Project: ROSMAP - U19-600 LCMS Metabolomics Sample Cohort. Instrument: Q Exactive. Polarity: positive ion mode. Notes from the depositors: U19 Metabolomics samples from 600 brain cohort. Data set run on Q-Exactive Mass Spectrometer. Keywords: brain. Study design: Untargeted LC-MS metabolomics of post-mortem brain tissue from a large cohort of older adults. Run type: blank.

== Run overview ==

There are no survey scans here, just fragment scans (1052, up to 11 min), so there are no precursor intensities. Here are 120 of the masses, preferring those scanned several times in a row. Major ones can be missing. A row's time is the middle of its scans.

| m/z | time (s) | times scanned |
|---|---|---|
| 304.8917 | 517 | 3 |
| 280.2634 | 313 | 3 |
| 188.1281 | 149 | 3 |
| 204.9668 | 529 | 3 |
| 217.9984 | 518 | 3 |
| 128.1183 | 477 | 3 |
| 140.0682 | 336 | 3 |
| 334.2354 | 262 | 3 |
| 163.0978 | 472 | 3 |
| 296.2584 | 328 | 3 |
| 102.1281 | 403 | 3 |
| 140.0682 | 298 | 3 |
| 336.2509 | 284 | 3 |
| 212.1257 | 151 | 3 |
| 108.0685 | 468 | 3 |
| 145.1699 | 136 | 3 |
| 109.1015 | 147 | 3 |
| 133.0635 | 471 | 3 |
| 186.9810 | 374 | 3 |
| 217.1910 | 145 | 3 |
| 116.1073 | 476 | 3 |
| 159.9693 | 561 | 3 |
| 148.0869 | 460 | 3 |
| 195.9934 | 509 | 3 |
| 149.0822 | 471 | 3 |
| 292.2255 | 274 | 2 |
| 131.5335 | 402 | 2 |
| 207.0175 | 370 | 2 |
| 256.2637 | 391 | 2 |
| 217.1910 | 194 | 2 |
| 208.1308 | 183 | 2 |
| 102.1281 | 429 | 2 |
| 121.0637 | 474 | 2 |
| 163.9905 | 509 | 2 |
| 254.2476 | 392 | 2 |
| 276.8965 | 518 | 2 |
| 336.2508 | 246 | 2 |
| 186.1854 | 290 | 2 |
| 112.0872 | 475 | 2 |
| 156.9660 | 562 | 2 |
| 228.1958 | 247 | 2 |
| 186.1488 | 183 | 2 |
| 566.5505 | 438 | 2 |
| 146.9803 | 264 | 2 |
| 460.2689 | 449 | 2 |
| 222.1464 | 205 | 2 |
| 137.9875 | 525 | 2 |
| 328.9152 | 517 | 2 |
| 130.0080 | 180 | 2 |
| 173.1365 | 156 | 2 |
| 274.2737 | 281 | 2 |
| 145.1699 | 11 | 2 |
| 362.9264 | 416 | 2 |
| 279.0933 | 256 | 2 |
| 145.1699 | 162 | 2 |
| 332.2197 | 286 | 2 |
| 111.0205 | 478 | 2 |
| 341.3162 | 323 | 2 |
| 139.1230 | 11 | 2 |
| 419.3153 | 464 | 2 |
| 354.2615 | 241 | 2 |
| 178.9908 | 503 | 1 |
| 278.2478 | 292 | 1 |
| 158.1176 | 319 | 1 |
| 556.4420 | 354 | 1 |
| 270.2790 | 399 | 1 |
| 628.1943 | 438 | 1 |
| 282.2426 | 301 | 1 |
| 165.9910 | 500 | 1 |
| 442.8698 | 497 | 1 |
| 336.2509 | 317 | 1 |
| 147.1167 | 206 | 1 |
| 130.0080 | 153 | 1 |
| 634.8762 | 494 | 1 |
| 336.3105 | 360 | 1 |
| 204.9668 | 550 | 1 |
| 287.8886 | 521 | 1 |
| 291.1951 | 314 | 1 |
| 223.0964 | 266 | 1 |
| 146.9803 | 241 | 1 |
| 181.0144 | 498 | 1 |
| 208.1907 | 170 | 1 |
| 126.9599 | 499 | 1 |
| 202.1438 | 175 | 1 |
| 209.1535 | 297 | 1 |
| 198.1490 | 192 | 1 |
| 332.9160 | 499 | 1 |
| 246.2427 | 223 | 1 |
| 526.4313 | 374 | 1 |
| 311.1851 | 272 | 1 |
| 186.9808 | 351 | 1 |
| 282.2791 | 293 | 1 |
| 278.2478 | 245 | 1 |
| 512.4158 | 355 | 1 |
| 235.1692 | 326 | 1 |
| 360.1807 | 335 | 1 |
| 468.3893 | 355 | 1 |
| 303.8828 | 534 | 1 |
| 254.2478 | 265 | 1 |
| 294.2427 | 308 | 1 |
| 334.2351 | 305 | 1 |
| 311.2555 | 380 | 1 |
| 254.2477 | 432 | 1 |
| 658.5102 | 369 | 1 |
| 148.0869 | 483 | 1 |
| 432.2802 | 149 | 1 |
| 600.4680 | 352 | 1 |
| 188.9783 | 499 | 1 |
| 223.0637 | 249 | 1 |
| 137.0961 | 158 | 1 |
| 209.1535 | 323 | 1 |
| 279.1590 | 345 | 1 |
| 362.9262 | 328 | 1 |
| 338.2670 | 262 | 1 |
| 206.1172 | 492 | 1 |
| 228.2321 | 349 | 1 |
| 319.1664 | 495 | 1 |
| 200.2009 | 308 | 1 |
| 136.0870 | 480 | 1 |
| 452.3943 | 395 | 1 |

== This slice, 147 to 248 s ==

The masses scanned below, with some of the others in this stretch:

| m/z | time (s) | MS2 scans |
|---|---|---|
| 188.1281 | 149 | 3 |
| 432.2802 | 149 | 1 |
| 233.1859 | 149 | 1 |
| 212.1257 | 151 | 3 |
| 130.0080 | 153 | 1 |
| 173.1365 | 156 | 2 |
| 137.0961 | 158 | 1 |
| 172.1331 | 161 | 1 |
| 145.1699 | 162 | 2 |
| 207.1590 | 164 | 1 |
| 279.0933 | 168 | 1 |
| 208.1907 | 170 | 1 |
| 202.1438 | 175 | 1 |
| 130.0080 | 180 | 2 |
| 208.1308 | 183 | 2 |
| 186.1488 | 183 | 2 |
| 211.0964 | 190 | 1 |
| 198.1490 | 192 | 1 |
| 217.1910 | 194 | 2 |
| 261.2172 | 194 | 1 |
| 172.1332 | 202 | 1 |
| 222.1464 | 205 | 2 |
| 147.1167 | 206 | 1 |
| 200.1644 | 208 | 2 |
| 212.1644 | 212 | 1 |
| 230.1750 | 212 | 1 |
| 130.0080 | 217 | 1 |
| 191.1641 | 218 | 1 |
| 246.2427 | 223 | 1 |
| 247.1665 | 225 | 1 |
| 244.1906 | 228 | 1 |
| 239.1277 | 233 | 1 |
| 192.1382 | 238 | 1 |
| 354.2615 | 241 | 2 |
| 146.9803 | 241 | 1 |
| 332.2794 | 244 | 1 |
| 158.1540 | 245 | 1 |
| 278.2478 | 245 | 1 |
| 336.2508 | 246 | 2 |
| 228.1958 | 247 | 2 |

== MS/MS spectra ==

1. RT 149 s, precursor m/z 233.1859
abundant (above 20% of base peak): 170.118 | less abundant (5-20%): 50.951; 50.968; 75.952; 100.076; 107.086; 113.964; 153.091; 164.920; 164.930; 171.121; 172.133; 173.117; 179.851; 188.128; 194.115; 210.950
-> Ion formula C11H25N2O3+; adduct and structure open. Another ion of the same compound would help confirm this.
Assigned peaks:
100.076: C5H10NO+
107.086: C8H11+
170.118: C9H16NO2+
172.133: C9H18NO2+
173.117: C9H17O3+
188.128: C9H18NO3+

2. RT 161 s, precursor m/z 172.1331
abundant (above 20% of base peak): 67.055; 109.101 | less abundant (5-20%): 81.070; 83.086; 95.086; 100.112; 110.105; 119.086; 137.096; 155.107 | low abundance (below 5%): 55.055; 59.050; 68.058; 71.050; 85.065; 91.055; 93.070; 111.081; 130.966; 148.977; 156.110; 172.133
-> C9H18NO2+; most likely C9H14O2 as [M+NH4]+. No structure assigned.
Assigned peaks:
59.050: C3H7O+
67.055: C5H7+
81.070: C6H9+
83.086: C6H11+
95.086: C7H11+
109.101: C8H13+
119.086: C9H11+
137.096: C9H13O+
155.107: C9H15O2+
172.133: C9H18NO2+ (precursor)

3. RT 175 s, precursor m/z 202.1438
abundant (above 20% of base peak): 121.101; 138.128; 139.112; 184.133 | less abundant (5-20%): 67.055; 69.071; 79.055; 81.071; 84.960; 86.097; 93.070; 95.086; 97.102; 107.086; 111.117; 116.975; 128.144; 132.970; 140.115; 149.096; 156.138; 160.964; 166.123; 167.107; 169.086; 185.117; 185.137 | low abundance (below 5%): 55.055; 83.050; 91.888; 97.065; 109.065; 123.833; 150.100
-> Ion formula C10H20NO3+; adduct and structure open.
Assigned peaks:
55.055: C4H7+
67.055: C5H7+
69.071: C5H9+
79.055: C6H7+
81.071: C6H9+
83.050: C5H7O+
86.097: C5H12N+
93.070: C7H9+
95.086: C7H11+
97.065: C6H9O+
97.102: C7H13+
107.086: C8H11+
111.117: C8H15+
121.101: C9H13+
128.144: C8H18N+
138.128: C9H16N+
139.112: C9H15O+
149.096: C10H13O+
156.138: C9H18NO+
166.123: C10H16NO+
167.107: C10H15O2+
184.133: C10H18NO2+
185.117: C10H17O3+

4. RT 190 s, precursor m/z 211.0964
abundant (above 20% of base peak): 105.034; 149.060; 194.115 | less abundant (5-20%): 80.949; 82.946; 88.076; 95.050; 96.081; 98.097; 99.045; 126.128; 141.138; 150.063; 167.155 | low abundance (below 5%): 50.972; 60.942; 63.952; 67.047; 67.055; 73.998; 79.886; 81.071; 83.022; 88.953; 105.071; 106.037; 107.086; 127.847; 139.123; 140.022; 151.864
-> C11H15O4+; most likely C11H14O4 as [M+H]+. No structure assigned. Likely class: Benzene and substituted derivatives.
Assigned peaks:
95.050: C6H7O+
99.045: C5H7O2+
105.034: C7H5O+
105.071: C8H9+
149.060: C9H9O2+
Ranked candidates for C11H14O4 [M+H]+:
2-(2-Hydroxyethoxy)ethyl benzoate, O=C(OCCOCCO)c1ccccc1 0.38
2-(methoxymethoxy)ethyl benzoate, COCOCCOC(=O)c1ccccc1 0.17
none of these 0.45

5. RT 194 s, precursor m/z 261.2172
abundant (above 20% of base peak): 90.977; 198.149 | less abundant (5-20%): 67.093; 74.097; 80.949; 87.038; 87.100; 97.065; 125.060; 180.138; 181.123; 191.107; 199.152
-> Ion formula C13H29N2O3+; adduct and structure open. Another ion of the same compound would help confirm this.
Assigned peaks:
74.097: C4H12N+
97.065: C6H9O+
125.060: C7H9O2+
180.138: C11H18NO+
198.149: C11H20NO2+

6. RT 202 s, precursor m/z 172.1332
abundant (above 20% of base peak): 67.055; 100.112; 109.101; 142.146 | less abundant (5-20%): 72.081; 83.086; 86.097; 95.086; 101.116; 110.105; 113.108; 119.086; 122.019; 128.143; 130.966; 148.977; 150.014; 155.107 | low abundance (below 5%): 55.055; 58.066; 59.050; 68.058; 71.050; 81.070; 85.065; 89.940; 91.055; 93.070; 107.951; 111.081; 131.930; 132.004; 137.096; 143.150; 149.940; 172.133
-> Ion formula C9H18NO2+; adduct and structure open.
Assigned peaks:
55.055: C4H7+
59.050: C3H7O+
67.055: C5H7+
81.070: C6H9+
83.086: C6H11+
95.086: C7H11+
109.101: C8H13+
111.081: C7H11O+
119.086: C9H11+
137.096: C9H13O+
155.107: C9H15O2+
172.133: C9H18NO2+ (precursor)

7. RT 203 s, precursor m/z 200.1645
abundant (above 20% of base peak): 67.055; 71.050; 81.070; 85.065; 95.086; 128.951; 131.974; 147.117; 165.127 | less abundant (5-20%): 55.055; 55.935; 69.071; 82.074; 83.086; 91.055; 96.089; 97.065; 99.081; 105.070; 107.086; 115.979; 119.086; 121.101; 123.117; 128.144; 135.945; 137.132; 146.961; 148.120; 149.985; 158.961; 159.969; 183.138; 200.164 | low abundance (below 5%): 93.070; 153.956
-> Ion formula C11H22NO2+; adduct and structure open.
Assigned peaks:
55.055: C4H7+
67.055: C5H7+
69.071: C5H9+
71.050: C4H7O+
81.070: C6H9+
83.086: C6H11+
85.065: C5H9O+
91.055: C7H7+
93.070: C7H9+
95.086: C7H11+
97.065: C6H9O+
99.081: C6H11O+
105.070: C8H9+
107.086: C8H11+
119.086: C9H11+
121.101: C9H13+
123.117: C9H15+
137.132: C10H17+
147.117: C11H15+
165.127: C11H17O+
183.138: C11H19O2+
200.164: C11H22NO2+ (precursor)

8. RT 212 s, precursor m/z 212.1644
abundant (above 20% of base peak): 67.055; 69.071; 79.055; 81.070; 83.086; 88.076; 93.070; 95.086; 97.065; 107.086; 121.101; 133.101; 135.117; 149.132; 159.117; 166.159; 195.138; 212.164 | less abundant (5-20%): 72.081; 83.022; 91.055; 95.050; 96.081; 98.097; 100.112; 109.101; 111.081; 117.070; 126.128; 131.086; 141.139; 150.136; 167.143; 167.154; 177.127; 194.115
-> Ion formula C12H22NO2+; adduct and structure open.
Assigned peaks:
67.055: C5H7+
69.071: C5H9+
79.055: C6H7+
81.070: C6H9+
83.086: C6H11+
91.055: C7H7+
93.070: C7H9+
95.050: C6H7O+
95.086: C7H11+
97.065: C6H9O+
107.086: C8H11+
109.101: C8H13+
111.081: C7H11O+
117.070: C9H9+
121.101: C9H13+
131.086: C10H11+
133.101: C10H13+
135.117: C10H15+
149.132: C11H17+
159.117: C12H15+
166.159: C11H20N+
167.143: C11H19O+
177.127: C12H17O+
195.138: C12H19O2+
212.164: C12H22NO2+ (precursor)

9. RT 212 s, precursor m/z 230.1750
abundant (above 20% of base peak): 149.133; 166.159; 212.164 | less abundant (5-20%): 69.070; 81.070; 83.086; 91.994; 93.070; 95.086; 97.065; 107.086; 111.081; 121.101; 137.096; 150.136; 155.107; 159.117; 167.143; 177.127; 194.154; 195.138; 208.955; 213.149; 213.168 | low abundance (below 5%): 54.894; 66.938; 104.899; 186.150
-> C12H24NO3+; most likely C12H23NO3 as [M+H]+. No structure assigned. Likely class: Fatty Acyls.
Assigned peaks:
69.070: C5H9+
81.070: C6H9+
83.086: C6H11+
93.070: C7H9+
95.086: C7H11+
97.065: C6H9O+
107.086: C8H11+
111.081: C7H11O+
121.101: C9H13+
137.096: C9H13O+
149.133: C11H17+
155.107: C9H15O2+
159.117: C12H15+
166.159: C11H20N+
167.143: C11H19O+
177.127: C12H17O+
186.150: C10H20NO2+
194.154: C12H20NO+
195.138: C12H19O2+
212.164: C12H22NO2+
213.149: C12H21O3+
Ranked candidates for C12H23NO3 [M+H]+:
12-amino-12-oxododecanoic acid, NC(=O)CCCCCCCCCCC(=O)O (in silico) 0.21
none of these 0.79

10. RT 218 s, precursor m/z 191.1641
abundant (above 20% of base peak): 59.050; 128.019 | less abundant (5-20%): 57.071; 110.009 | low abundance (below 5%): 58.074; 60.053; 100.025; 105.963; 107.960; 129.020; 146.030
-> C10H23O3+; most likely C10H22O3 as [M+H]+. No structure assigned.
Assigned peaks:
57.071: C4H9+
59.050: C3H7O+
Ranked candidates for C10H22O3 [M+H]+:
1-(1-butoxypropan-2-yloxy)propan-2-ol, CCCCOCC(C)OCC(C)O 0.27
2-(2-butoxypropoxy)propan-1-ol, CCCCOC(C)COC(C)CO 0.05
3-(3-butoxypropoxy)propan-1-ol, CCCCOCCCOCCCO (in silico) 0.03
1-(2-butoxypropoxy)propan-2-ol, CCCCOC(C)COCC(C)O 0.03
none of these 0.62

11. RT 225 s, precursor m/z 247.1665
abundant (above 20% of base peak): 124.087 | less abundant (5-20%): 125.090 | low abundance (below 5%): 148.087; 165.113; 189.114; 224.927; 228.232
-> Ion formula C12H19N6+; adduct and structure open.
Assigned peaks:
124.087: C6H10N3+

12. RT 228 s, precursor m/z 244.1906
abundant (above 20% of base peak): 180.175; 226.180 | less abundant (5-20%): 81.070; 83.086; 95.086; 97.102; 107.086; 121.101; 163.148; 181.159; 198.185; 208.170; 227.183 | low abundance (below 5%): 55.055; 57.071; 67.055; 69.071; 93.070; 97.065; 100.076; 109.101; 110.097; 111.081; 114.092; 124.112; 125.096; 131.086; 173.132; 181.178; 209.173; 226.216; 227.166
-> C13H26NO3+; most likely C13H25NO3 as [M+H]+. No structure assigned.
Assigned peaks:
81.070: C6H9+
83.086: C6H11+
95.086: C7H11+
97.102: C7H13+
107.086: C8H11+
121.101: C9H13+
163.148: C12H19+
173.132: C13H17+
180.175: C12H22N+
181.159: C12H21O+
198.185: C12H24NO+
208.170: C13H22NO+
226.180: C13H24NO2+
Ranked candidates for C13H25NO3 [M+H]+:
13-amino-13-oxotridecanoic acid, NC(=O)CCCCCCCCCCCC(=O)O (in silico) 0.21
none of these 0.79

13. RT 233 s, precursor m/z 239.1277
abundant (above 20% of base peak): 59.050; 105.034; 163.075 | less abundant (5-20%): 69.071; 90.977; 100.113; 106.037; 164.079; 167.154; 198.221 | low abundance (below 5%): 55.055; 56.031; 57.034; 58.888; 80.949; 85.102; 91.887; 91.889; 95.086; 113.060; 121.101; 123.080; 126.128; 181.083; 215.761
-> C13H19O4+; most likely C13H18O4 as [M+H]+. No structure assigned.
Assigned peaks:
57.034: C3H5O+
59.050: C3H7O+
69.071: C5H9+
85.102: C6H13+
95.086: C7H11+
105.034: C7H5O+
113.060: C6H9O2+
163.075: C10H11O2+
Ranked candidates for C13H18O4 [M+H]+:
1-(1-hydroxypropan-2-yloxy)propan-2-yl benzoate, CC(CO)OCC(C)OC(=O)c1ccccc1 0.05
3-(3-hydroxypropoxy)propyl benzoate, O=C(OCCCOCCCO)c1ccccc1 0.04
1-(2-hydroxypropoxy)propan-2-yl benzoate, CC(O)COCC(C)OC(=O)c1ccccc1 0.03
none of these 0.88

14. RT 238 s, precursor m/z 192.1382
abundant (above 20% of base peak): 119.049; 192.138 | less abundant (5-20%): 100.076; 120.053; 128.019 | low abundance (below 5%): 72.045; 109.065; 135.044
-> Ion formula C12H18NO+; adduct and structure open.
Assigned peaks:
100.076: C5H10NO+
119.049: C8H7O+
192.138: C12H18NO+ (precursor)

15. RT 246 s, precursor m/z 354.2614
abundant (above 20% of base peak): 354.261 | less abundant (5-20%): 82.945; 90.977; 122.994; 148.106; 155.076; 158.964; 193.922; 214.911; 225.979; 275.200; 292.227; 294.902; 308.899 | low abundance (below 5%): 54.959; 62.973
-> Ion formula C18H37NNaO4+; adduct and structure open. Another ion of the same compound would help confirm this.

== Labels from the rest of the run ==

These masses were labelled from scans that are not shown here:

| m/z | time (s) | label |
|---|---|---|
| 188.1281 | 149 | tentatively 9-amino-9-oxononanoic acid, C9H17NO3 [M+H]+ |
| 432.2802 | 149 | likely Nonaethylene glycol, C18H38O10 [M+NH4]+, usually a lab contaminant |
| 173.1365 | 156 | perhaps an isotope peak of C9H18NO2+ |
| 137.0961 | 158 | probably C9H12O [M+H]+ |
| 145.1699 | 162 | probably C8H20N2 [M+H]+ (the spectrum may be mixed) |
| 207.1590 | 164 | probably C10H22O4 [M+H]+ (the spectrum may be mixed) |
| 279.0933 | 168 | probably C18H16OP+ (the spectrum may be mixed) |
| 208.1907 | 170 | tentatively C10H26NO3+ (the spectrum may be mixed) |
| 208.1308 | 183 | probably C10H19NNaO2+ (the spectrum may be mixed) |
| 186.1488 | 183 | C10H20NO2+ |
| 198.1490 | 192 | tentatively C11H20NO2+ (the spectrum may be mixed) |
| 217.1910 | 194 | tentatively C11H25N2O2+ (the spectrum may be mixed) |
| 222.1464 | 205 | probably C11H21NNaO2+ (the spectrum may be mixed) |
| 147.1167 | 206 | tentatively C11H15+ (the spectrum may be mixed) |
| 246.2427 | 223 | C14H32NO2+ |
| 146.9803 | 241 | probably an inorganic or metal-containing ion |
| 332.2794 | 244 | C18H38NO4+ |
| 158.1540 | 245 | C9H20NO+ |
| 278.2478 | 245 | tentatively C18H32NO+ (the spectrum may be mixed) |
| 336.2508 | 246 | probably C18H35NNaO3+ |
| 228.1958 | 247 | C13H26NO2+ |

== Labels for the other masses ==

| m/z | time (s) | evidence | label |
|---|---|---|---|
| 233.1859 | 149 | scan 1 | probably C11H25N2O3+ |
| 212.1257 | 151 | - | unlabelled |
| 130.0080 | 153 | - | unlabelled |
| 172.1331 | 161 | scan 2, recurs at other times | probably C9H14O2 [M+NH4]+ (perhaps background, or a peak's tail) |
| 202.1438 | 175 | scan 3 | C10H20NO3+ |
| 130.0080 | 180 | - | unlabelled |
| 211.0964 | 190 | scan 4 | probably C11H14O4 [M+H]+ |
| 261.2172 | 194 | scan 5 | probably C13H29N2O3+ |
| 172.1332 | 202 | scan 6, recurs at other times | C9H18NO2+ (perhaps background, or a peak's tail) |
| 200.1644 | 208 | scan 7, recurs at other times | C11H22NO2+ (perhaps background, or a peak's tail) |
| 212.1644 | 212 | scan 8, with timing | probably [M+H-H2O]+ of the molecule that gives 230.1750 (C12H23NO3) |
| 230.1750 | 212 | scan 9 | probably C12H23NO3 [M+H]+ |
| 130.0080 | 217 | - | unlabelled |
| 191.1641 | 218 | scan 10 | probably C10H22O3 [M+H]+ |
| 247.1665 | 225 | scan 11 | C12H19N6+ |
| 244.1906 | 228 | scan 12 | probably C13H25NO3 [M+H]+ |
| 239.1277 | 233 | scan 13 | probably C13H18O4 [M+H]+ |
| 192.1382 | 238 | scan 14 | C12H18NO+ |
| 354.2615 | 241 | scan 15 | probably C18H37NNaO4+ |

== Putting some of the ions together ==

- At 212 s, 2 masses probably come from one molecule, C12H23NO3: 230.1750 [M+H]+ and 212.1644 [M+H-H2O]+.